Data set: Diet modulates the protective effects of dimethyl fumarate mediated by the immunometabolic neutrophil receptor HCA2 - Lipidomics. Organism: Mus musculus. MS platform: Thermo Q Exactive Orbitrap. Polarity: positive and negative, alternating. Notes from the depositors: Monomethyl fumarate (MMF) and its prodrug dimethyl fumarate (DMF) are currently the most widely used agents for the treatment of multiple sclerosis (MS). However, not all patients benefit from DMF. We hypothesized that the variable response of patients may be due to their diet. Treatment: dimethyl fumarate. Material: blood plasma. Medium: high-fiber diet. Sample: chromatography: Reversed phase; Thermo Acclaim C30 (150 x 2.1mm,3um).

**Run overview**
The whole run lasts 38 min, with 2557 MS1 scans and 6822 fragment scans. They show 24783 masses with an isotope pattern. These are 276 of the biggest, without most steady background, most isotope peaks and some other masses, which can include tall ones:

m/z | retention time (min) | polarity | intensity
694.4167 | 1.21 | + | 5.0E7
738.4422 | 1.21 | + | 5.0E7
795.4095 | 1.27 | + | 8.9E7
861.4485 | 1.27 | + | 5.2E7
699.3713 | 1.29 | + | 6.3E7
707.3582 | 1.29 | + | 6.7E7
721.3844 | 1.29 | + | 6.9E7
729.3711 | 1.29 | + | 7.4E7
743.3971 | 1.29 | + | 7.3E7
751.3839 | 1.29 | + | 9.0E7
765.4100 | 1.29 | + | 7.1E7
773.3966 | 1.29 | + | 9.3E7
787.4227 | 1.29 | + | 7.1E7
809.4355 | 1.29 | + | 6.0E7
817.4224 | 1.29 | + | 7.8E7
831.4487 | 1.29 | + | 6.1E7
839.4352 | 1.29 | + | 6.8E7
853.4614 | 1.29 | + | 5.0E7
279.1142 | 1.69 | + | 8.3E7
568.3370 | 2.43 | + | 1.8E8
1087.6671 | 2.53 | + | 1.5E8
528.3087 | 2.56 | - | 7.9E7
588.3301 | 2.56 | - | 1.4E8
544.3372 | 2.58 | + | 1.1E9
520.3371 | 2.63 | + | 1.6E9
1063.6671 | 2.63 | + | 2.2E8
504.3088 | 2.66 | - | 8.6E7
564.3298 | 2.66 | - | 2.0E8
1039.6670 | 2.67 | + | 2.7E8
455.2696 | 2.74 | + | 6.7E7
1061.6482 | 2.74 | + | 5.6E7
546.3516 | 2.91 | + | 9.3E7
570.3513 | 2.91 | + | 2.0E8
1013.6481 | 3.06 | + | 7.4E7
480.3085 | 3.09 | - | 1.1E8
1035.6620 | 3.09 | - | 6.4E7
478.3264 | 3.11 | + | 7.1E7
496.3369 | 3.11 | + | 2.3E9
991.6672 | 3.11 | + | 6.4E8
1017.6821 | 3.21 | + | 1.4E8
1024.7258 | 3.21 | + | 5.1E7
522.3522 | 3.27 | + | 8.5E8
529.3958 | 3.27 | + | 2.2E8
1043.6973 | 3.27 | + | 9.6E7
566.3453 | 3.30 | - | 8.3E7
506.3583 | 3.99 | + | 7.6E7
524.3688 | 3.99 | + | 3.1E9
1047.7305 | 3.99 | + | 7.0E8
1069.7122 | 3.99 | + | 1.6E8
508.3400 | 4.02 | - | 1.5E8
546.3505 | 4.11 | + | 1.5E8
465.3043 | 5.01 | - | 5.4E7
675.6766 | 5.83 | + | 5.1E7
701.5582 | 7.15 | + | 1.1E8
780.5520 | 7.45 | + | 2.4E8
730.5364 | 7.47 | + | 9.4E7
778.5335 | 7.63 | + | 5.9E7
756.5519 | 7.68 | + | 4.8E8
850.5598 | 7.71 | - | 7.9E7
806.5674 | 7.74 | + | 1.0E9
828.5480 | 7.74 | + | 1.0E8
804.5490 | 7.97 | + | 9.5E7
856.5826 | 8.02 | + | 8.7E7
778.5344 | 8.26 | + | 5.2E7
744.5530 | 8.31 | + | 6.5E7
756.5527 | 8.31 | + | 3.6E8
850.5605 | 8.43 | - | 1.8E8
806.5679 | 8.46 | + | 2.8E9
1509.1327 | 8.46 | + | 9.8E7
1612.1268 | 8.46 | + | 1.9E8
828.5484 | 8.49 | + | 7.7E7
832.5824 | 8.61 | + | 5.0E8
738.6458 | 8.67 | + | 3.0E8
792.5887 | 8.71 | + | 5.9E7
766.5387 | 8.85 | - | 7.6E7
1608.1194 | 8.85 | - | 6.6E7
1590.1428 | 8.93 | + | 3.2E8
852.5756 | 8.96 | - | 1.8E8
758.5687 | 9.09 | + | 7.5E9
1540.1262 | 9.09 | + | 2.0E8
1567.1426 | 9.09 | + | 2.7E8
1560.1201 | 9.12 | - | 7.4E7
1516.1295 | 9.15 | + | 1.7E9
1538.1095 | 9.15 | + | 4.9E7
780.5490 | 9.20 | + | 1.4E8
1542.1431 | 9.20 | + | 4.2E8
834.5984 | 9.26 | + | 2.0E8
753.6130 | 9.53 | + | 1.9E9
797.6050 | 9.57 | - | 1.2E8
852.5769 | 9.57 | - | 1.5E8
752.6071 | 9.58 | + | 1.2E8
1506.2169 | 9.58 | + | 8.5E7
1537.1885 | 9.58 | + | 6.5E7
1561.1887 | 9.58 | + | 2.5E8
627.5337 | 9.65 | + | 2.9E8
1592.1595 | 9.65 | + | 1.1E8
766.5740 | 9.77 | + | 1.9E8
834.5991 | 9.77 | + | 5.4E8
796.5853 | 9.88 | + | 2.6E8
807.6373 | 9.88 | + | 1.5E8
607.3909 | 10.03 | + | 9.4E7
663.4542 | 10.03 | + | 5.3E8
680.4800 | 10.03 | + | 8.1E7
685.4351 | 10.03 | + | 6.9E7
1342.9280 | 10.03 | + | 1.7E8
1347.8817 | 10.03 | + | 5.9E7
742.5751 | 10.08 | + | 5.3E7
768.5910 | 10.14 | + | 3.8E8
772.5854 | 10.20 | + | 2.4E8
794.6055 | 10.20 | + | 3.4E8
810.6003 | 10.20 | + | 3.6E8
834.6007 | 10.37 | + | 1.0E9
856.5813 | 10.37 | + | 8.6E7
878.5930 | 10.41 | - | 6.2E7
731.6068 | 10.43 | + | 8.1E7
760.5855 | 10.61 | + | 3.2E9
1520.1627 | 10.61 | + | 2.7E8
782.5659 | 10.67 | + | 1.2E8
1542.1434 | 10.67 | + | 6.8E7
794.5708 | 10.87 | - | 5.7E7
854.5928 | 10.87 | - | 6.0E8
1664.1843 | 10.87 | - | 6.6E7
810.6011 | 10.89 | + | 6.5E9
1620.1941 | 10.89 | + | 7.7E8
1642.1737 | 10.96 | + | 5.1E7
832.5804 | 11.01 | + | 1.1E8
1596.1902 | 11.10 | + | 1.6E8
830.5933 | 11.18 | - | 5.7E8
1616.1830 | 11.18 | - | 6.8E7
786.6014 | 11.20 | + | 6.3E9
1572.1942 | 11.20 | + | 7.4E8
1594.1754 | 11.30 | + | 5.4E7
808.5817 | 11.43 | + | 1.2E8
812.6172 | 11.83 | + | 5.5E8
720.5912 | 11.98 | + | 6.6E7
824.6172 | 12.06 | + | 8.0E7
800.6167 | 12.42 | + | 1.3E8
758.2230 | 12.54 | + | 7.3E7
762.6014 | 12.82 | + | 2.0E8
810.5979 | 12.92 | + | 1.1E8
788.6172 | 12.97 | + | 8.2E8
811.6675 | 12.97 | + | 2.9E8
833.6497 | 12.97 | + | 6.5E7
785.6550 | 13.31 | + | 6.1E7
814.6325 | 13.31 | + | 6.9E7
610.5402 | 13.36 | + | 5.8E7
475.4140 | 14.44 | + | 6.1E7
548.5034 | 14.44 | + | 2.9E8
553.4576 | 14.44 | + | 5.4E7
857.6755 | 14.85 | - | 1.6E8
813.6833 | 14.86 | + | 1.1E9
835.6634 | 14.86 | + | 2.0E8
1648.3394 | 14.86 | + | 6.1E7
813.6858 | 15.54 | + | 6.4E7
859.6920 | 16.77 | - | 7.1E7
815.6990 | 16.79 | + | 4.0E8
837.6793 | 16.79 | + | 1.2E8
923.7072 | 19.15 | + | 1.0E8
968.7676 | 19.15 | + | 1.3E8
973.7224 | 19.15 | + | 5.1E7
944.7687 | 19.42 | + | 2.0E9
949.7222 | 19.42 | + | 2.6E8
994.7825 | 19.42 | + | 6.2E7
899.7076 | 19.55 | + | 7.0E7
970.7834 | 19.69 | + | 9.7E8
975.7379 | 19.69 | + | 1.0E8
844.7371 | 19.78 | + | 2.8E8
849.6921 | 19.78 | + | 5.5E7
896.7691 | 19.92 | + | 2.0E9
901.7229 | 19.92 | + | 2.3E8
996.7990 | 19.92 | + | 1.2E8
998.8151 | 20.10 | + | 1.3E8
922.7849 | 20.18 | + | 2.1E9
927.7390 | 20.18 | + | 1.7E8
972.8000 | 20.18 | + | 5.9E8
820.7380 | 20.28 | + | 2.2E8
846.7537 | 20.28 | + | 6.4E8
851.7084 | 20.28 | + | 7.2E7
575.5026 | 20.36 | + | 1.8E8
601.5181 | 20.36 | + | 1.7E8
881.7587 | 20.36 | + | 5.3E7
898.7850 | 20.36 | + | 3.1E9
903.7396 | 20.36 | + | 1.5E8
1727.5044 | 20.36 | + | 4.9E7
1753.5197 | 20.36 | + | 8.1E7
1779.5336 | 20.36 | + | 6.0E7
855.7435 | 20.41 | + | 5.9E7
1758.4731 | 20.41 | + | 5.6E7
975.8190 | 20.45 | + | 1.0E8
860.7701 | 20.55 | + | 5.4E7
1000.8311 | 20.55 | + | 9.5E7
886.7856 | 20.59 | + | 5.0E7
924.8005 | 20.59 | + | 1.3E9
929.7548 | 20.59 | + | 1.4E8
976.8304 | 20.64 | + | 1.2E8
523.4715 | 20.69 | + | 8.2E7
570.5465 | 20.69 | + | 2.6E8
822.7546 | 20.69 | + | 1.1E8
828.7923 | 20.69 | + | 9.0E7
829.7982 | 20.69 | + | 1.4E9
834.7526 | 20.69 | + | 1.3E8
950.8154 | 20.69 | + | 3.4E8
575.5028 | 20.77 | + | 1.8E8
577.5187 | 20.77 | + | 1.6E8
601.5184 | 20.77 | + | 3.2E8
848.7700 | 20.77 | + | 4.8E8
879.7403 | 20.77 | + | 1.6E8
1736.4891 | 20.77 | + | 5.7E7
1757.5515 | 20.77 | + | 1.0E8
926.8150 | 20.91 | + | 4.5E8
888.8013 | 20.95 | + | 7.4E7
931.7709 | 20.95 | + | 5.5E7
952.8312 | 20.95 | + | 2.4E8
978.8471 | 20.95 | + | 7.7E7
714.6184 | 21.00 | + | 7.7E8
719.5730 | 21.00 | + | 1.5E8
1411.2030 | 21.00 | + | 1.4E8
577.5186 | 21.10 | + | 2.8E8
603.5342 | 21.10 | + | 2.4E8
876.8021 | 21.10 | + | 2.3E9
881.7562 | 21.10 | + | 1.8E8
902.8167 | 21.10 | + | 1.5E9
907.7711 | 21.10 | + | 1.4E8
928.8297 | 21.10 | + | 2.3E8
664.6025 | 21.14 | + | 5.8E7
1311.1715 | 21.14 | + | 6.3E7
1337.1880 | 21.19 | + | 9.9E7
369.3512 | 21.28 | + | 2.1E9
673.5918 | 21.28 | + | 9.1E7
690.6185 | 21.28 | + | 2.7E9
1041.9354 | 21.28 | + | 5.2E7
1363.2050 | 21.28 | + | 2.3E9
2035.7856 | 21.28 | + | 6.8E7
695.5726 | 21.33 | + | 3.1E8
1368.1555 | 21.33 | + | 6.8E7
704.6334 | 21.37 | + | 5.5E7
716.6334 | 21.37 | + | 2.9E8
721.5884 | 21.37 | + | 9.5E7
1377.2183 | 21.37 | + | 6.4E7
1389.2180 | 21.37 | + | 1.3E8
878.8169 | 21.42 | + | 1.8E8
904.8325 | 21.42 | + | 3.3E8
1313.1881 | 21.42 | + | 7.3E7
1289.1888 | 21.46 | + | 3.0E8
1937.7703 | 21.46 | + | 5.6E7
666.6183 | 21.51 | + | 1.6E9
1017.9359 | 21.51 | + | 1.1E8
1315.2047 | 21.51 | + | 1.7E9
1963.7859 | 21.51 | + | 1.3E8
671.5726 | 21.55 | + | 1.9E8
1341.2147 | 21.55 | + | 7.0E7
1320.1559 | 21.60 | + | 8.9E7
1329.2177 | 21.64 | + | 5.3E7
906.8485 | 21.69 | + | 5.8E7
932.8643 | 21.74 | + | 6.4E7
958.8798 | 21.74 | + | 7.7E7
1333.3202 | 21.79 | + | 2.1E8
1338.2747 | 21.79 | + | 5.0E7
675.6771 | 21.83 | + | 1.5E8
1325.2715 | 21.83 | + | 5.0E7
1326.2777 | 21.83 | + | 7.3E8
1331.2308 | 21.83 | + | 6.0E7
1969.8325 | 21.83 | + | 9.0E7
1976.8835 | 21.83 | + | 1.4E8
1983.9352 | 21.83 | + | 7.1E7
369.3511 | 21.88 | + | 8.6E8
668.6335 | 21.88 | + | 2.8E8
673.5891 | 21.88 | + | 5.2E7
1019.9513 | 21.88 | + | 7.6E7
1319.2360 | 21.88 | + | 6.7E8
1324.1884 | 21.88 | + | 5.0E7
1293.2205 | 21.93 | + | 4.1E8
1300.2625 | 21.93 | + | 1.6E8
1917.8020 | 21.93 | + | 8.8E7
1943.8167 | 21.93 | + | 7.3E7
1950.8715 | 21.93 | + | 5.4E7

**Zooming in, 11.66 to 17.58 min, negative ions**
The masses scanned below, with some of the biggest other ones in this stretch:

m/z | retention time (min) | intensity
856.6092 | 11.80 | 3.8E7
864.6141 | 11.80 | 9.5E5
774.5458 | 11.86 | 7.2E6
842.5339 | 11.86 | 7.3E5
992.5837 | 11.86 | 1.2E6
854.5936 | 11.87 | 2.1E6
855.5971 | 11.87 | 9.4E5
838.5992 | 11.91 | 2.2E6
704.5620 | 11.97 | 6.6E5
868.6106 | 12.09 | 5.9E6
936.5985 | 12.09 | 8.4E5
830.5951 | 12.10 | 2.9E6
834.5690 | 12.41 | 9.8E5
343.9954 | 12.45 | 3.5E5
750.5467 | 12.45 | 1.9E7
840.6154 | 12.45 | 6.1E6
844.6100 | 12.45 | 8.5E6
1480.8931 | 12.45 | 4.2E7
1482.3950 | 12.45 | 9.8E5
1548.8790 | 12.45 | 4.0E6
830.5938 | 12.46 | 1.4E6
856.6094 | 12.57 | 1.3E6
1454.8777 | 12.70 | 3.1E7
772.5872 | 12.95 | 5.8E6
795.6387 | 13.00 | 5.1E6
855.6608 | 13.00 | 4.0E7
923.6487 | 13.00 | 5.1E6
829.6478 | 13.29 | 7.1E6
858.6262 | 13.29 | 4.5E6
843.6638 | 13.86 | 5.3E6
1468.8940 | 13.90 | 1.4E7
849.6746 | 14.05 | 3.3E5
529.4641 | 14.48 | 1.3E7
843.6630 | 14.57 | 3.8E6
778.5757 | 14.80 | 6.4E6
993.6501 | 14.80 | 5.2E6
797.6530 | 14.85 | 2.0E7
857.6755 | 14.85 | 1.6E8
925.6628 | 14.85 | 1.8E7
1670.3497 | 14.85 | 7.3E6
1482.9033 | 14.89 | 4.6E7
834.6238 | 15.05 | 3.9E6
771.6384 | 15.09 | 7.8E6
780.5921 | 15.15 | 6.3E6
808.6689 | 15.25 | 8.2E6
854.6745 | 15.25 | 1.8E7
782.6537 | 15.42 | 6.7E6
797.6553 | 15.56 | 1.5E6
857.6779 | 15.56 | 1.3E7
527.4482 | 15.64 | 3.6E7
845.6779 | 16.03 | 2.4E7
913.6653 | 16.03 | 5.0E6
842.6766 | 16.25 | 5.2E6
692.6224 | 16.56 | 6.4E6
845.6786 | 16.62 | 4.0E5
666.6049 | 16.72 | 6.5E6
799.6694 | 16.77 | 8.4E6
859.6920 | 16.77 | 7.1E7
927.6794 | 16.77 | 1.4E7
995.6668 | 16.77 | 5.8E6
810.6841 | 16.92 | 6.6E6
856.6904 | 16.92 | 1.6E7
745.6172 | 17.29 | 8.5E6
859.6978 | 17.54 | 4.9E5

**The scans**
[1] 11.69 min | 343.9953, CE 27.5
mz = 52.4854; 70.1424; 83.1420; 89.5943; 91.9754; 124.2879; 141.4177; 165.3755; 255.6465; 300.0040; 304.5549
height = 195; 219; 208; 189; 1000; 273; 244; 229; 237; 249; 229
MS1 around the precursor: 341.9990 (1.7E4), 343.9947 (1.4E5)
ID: Likely inorganic or metal-containing ion.

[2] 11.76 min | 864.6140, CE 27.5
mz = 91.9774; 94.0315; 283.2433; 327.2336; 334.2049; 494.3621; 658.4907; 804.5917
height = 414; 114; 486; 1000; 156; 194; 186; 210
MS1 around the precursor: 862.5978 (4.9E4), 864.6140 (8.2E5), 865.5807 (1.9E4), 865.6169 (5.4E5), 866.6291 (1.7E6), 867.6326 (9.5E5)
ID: Precursor loses C2H4O2 to 804.5917. Fragments: 804.5917 C47H83NO7P-, 334.2049 C19H28NO4-, 283.2433 C21H31-. Tentatively the lipid PC O-40:6 (C48H86NO7P, [M+HCOO]-).

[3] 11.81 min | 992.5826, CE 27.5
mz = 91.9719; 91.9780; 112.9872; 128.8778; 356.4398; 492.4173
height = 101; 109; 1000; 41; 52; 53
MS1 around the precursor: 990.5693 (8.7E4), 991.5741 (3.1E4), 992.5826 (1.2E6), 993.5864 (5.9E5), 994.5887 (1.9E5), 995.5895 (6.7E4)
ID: Tentative composition C51H88NNaO14P-. Another ion of the same compound would help confirm this.

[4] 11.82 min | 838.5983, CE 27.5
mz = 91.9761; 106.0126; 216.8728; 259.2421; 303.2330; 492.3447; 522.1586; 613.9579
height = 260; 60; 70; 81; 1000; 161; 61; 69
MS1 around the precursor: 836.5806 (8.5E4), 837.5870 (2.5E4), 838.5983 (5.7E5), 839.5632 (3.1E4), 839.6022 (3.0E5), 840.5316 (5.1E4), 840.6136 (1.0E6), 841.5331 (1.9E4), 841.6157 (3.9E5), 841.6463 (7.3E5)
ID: Ion C47H85NO9P-, likely [M+HCOO]- of C46H84NO7P; structure open. Class: Glycerophospholipids.

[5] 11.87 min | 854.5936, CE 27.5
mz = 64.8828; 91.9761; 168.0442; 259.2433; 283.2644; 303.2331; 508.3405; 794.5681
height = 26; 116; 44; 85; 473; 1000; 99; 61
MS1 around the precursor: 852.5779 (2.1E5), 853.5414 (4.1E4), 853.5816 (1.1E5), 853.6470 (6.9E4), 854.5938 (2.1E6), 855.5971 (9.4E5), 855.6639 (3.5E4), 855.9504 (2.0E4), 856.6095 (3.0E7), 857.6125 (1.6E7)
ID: Fragment formulas: 303.2331 C20H31O2-, 283.2644 C18H35O2-. PC 18:0_20:4, C46H84NO8P, [M+HCOO]-; phosphatidylcholine by its class-specific fragments.

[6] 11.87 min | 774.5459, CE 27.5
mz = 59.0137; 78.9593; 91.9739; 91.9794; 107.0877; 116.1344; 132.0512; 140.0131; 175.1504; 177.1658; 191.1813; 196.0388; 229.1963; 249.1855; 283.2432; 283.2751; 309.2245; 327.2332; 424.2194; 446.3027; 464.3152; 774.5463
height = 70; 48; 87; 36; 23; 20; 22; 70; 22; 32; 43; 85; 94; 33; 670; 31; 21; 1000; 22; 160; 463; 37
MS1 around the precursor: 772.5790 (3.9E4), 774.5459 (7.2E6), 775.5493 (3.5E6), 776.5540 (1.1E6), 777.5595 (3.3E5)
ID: Assigned product ions: 446.3027 C23H45NO5P-, 283.2432 C21H31-. Tentatively the lipid PE O-40:7 (C45H78NO7P, [M-H]-).

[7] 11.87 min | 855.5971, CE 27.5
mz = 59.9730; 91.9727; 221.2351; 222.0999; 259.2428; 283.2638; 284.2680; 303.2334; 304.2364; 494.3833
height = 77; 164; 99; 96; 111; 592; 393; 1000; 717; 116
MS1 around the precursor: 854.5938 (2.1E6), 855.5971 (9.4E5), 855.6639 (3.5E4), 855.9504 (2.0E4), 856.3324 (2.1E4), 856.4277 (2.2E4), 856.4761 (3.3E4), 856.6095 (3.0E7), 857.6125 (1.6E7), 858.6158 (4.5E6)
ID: Probably PC 38:4, C46H84NO8P, as [M+HCOO]-. The selected precursor is its M+1 isotope peak.

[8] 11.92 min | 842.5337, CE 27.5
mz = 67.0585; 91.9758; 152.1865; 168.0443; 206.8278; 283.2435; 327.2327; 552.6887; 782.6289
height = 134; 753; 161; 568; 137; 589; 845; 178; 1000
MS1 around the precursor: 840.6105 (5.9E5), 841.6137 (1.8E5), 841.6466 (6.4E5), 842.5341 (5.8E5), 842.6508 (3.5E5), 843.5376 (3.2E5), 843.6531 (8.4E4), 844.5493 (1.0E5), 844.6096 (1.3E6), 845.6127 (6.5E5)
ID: Appears at about the same time as scan 6, and together they fit one molecule, C45H78NO7P, as [M-H]- there and [M-H+HCOONa]- here. That would make the ion C46H78NNaO9P-.

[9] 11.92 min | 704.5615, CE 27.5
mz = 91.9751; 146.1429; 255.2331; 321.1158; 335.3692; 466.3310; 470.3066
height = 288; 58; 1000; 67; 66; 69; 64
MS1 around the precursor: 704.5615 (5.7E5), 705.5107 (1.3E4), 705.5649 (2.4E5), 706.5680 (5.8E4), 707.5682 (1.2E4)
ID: Ion C39H79NO7P-, likely [M-H]- of C39H80NO7P; structure open.
Ranked candidates for C39H80NO7P [M-H]-: CCCCCCCCCCCCCCCCOCC(COP(=O)(O)OCCN(C)C)OC(=O)CCCCCCCCCCCCCCC (in silico) (0.06); other (0.94)

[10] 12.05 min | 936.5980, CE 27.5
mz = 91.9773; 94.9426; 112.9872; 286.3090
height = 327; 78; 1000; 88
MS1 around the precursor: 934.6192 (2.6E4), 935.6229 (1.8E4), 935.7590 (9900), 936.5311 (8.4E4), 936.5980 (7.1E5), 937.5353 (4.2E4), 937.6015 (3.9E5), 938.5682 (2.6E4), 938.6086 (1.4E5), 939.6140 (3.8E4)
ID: Ion formula C49H88NNaO12P-; adduct and structure open. Another ion of the same compound would help confirm this.

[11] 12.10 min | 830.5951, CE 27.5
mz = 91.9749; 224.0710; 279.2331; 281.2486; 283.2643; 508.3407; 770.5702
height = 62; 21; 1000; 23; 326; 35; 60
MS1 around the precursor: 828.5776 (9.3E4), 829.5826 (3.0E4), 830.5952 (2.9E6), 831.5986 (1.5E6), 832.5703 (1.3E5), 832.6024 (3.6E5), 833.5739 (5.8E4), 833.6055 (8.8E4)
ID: The fragments point to phosphatidylcholine: PC 18:0_18:2, C44H84NO8P, [M+HCOO]-.

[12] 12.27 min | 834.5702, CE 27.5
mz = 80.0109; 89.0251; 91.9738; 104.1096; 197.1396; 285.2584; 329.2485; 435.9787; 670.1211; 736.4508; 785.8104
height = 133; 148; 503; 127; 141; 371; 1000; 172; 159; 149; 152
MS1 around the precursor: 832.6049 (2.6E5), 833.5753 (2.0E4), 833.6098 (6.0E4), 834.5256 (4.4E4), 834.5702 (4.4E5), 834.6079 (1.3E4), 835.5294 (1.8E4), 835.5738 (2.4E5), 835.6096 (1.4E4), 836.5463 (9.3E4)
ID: By mass alone: 104.1096 C5H14NO-, 89.0251 C3H5O3-. No confident formula. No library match.

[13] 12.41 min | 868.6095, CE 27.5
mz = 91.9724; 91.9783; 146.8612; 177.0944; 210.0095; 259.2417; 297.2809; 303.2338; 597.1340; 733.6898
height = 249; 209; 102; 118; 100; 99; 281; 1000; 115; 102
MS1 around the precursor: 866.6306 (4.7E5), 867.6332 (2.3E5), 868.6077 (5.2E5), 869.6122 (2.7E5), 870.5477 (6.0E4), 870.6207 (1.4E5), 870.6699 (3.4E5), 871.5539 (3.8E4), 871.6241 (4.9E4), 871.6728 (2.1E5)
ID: Ion formula C48H87NO10P-; adduct and structure open.

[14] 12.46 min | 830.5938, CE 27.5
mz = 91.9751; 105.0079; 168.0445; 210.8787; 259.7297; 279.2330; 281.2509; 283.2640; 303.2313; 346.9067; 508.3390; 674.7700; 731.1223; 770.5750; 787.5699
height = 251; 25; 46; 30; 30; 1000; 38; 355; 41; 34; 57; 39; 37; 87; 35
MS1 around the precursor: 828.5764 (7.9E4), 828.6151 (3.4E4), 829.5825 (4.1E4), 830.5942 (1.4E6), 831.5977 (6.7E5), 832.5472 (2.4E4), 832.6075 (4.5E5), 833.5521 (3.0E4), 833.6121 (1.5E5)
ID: [M+HCOO]- of PC 18:0_18:2, C44H84NO8P (rule-based lipid annotation).

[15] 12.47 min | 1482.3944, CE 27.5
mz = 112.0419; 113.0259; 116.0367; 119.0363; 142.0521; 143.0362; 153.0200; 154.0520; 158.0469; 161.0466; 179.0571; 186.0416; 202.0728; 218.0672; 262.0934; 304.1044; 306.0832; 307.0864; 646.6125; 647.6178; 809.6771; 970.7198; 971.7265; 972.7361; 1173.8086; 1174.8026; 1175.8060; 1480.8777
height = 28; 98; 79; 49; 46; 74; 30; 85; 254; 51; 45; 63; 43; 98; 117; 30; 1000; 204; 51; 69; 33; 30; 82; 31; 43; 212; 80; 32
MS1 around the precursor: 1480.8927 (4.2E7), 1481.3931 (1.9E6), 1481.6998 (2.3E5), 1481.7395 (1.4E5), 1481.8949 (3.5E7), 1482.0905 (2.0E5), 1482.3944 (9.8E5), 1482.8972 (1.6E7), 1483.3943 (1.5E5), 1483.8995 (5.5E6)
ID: By mass alone: 154.0520 C7H8NO3-, 113.0259 C5H5O3-. No confident formula. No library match. The spectrum may be mixed.

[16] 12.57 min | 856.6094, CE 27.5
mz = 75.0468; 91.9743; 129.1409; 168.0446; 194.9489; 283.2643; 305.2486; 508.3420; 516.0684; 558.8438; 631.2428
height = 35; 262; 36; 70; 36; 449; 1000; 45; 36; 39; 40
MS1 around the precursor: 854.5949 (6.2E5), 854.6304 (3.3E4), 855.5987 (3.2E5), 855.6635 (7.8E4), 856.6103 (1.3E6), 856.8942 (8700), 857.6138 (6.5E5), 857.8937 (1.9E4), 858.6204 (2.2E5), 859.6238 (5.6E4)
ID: Peaks explained: 305.2486 C20H33O2-, 283.2643 C18H35O2-. Ion formula C47H87NO10P-; adduct and structure open.

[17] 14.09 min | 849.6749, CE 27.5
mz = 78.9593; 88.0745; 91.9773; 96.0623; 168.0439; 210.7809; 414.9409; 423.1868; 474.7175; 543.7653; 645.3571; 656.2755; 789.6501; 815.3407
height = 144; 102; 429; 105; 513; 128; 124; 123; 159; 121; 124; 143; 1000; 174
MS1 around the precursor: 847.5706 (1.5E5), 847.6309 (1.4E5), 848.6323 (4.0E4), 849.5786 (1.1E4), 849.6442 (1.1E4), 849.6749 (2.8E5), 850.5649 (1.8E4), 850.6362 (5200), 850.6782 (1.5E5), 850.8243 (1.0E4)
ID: Lipid SM 40:0;O3 (C45H93N2O7P, [M+HCOO]-); chains and positions are not fixed. A better scan would help confirm this.

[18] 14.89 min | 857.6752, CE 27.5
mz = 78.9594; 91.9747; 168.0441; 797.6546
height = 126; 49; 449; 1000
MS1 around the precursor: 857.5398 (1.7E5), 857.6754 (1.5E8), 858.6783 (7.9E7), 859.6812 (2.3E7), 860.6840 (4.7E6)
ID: sphingomyelin; SM 42:2;O2; C47H93N2O6P; [M+HCOO]-. Only the total of carbons and double bonds is known.

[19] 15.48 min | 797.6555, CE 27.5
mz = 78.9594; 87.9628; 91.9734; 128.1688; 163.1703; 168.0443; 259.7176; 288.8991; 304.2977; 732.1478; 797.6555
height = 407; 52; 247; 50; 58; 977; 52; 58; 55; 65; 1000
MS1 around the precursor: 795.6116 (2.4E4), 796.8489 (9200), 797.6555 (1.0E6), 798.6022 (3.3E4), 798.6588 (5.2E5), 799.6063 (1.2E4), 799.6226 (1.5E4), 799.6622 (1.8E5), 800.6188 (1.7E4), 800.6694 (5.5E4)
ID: Ion formula C46H90N2O6P-; adduct and structure open. Another ion of the same compound would help confirm this.

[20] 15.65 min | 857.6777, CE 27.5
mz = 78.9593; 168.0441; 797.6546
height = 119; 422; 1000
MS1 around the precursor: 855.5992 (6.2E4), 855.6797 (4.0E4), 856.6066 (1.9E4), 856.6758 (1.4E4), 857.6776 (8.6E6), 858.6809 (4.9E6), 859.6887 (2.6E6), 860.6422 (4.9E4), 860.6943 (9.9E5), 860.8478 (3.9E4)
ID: Fragments: 797.6546 C46H90N2O6P-, 168.0441 C4H11NO4P-, 78.9593 O3P-. Fragments are those of a sphingomyelin. Mass fits SM 42:2;O2, C47H93N2O6P, as [M+HCOO]-.

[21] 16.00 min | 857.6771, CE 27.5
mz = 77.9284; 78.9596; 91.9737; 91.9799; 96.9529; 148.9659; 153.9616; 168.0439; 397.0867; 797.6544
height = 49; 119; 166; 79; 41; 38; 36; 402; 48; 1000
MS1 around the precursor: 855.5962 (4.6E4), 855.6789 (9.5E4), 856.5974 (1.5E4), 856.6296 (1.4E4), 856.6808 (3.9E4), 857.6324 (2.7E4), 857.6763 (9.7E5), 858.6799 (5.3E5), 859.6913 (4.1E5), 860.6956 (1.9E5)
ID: [M+HCOO]- of SM 42:2;O2, C47H93N2O6P (rule-based lipid annotation).

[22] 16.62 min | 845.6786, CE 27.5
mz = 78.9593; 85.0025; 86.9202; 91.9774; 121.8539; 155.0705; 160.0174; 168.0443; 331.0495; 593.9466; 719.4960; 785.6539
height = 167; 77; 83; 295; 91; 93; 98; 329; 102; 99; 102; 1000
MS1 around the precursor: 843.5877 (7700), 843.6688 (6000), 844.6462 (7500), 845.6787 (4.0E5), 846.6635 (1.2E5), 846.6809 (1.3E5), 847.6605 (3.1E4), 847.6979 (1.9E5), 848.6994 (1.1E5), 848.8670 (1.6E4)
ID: Fragments: 785.6539 C45H90N2O6P-, 168.0443 C4H11NO4P-, 160.0174 C5H7NO3P-, 78.9593 O3P-. Fragments are those of a sphingomyelin. Mass fits SM 41:1;O2, C46H93N2O6P, as [M+HCOO]-.

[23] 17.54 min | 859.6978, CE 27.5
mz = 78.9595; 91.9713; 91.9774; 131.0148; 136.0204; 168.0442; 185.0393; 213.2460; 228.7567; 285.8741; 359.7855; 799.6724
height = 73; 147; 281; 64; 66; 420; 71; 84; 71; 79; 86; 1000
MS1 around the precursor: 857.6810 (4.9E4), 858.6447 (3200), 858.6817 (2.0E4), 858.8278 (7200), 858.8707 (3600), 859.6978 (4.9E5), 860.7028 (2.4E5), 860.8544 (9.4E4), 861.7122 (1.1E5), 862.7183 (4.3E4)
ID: Ion formula C48H96N2O8P-; adduct and structure open.

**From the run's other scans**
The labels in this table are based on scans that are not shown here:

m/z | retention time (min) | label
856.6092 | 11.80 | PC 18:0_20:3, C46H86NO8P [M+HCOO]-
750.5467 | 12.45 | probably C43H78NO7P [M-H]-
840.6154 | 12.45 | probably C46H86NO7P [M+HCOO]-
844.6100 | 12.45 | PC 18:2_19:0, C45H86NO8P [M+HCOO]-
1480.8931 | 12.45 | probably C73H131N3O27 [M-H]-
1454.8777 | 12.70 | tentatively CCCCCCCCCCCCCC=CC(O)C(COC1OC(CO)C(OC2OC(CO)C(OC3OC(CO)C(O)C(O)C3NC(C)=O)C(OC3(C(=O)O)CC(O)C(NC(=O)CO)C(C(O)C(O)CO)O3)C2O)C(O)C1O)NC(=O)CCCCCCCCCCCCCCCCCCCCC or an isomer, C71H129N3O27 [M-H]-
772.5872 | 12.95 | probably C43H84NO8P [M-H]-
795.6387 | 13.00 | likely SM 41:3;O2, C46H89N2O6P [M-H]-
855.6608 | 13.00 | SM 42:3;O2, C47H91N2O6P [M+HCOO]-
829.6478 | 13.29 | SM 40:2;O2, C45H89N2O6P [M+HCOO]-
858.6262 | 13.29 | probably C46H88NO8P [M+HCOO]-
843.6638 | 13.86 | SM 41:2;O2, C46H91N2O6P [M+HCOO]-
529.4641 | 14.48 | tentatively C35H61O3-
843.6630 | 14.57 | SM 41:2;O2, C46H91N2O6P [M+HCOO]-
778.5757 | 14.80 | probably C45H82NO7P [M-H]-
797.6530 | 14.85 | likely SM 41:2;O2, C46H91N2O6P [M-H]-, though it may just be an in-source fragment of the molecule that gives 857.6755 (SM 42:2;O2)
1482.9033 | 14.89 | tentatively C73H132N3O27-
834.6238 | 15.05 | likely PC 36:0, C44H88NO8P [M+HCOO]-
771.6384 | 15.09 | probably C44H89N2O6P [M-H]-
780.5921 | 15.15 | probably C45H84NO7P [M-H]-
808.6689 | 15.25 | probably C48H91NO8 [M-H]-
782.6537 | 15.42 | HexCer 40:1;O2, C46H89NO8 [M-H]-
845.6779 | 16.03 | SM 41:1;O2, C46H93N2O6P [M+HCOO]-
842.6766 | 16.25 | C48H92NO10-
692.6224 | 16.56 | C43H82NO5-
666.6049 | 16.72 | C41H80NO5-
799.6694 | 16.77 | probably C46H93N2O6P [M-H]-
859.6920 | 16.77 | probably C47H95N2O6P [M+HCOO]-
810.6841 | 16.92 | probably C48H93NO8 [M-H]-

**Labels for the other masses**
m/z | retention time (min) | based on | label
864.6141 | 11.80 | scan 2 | tentatively PC O-40:6, C48H86NO7P [M+HCOO]-
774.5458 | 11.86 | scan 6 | tentatively PE O-40:7, C45H78NO7P [M-H]-
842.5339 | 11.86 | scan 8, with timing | probably [M-H+HCOONa]- of the molecule that gives 774.5458 (tentatively PE O-40:7)
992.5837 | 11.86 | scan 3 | tentatively C51H88NNaO14P-
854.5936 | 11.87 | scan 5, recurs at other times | PC 18:0_20:4, C46H84NO8P [M+HCOO]- (perhaps background, or a peak's tail)
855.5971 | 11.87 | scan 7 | perhaps an isotope peak of C47H85NO10P-
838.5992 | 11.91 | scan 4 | probably C46H84NO7P [M+HCOO]-
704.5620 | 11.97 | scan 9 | probably C39H80NO7P [M-H]-
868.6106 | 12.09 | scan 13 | C48H87NO10P-
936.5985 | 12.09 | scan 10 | probably C49H88NNaO12P-
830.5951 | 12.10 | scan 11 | PC 18:0_18:2, C44H84NO8P [M+HCOO]-
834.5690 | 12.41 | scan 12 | unassigned
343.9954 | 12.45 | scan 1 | probably an inorganic or metal-containing ion
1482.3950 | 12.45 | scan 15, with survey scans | probably an isotope peak of 1481.3937
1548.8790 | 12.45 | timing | probably [M-H+HCOONa]- of the molecule that gives 1480.8931 (C73H131N3O27)
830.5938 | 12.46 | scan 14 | PC 18:0_18:2, C44H84NO8P [M+HCOO]-
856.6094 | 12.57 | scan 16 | C47H87NO10P-
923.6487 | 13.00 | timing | probably [M+HCOO+HCOONa]- of the molecule that gives 855.6608 (SM 42:3;O2)
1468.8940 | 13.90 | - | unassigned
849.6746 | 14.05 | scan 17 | likely SM 40:0;O3, C45H93N2O7P [M+HCOO]-
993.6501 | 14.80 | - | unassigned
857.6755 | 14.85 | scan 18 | SM 42:2;O2, C47H93N2O6P [M+HCOO]-
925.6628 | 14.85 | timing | probably [M+HCOO+HCOONa]- of the molecule that gives 857.6755 (SM 42:2;O2)
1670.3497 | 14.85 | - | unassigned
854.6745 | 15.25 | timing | probably [M+HCOO]- of the molecule that gives 808.6689 (C48H91NO8)
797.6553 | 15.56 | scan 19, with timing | C46H90N2O6P-, probably an in-source fragment of the molecule that gives 857.6779 (SM 42:2;O2)
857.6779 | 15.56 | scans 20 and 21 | SM 42:2;O2, C47H93N2O6P [M+HCOO]-
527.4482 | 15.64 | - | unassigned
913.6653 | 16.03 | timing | probably [M+HCOO+HCOONa]- of the molecule that gives 845.6779 (SM 41:1;O2)
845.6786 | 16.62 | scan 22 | SM 41:1;O2, C46H93N2O6P [M+HCOO]-
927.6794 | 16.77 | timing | probably [M+HCOO+HCOONa]- of the molecule that gives 859.6920 (C47H95N2O6P)
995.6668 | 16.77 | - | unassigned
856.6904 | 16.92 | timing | probably [M+HCOO]- of the molecule that gives 810.6841 (C48H93NO8)
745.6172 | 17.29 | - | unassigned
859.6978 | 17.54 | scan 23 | C48H96N2O8P-

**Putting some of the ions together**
- At 11.86 min, 2 masses probably come from one molecule, tentatively PE O-40:7 (C45H78NO7P): 774.5458 [M-H]- and 842.5339 [M-H+HCOONa]-.
- At 12.45 min, 2 masses probably come from one molecule, C73H131N3O27: 1480.8931 [M-H]- and 1548.8790 [M-H+HCOONa]-.
- At 13.00 min, 2 masses probably come from one molecule, SM 42:3;O2 (C47H91N2O6P): 855.6608 [M+HCOO]- and 923.6487 [M+HCOO+HCOONa]-.
- At 14.85 min, 2 masses probably come from one molecule, SM 42:2;O2 (C47H93N2O6P): 857.6755 [M+HCOO]- and 925.6628 [M+HCOO+HCOONa]-.
- At 15.25 min, 2 masses probably come from one molecule, C48H91NO8: 808.6689 [M-H]- and 854.6745 [M+HCOO]-.
- At 15.56 min, 2 masses probably come from one molecule, SM 42:2;O2 (C47H93N2O6P): 857.6779 [M+HCOO]- and 797.6553 fragment.
- At 16.03 min, 2 masses probably come from one molecule, SM 41:1;O2 (C46H93N2O6P): 845.6779 [M+HCOO]- and 913.6653 [M+HCOO+HCOONa]-.
- At 16.77 min, 2 masses probably come from one molecule, C47H95N2O6P: 859.6920 [M+HCOO]- and 927.6794 [M+HCOO+HCOONa]-.
- At 16.92 min, 2 masses probably come from one molecule, C48H93NO8: 810.6841 [M-H]- and 856.6904 [M+HCOO]-.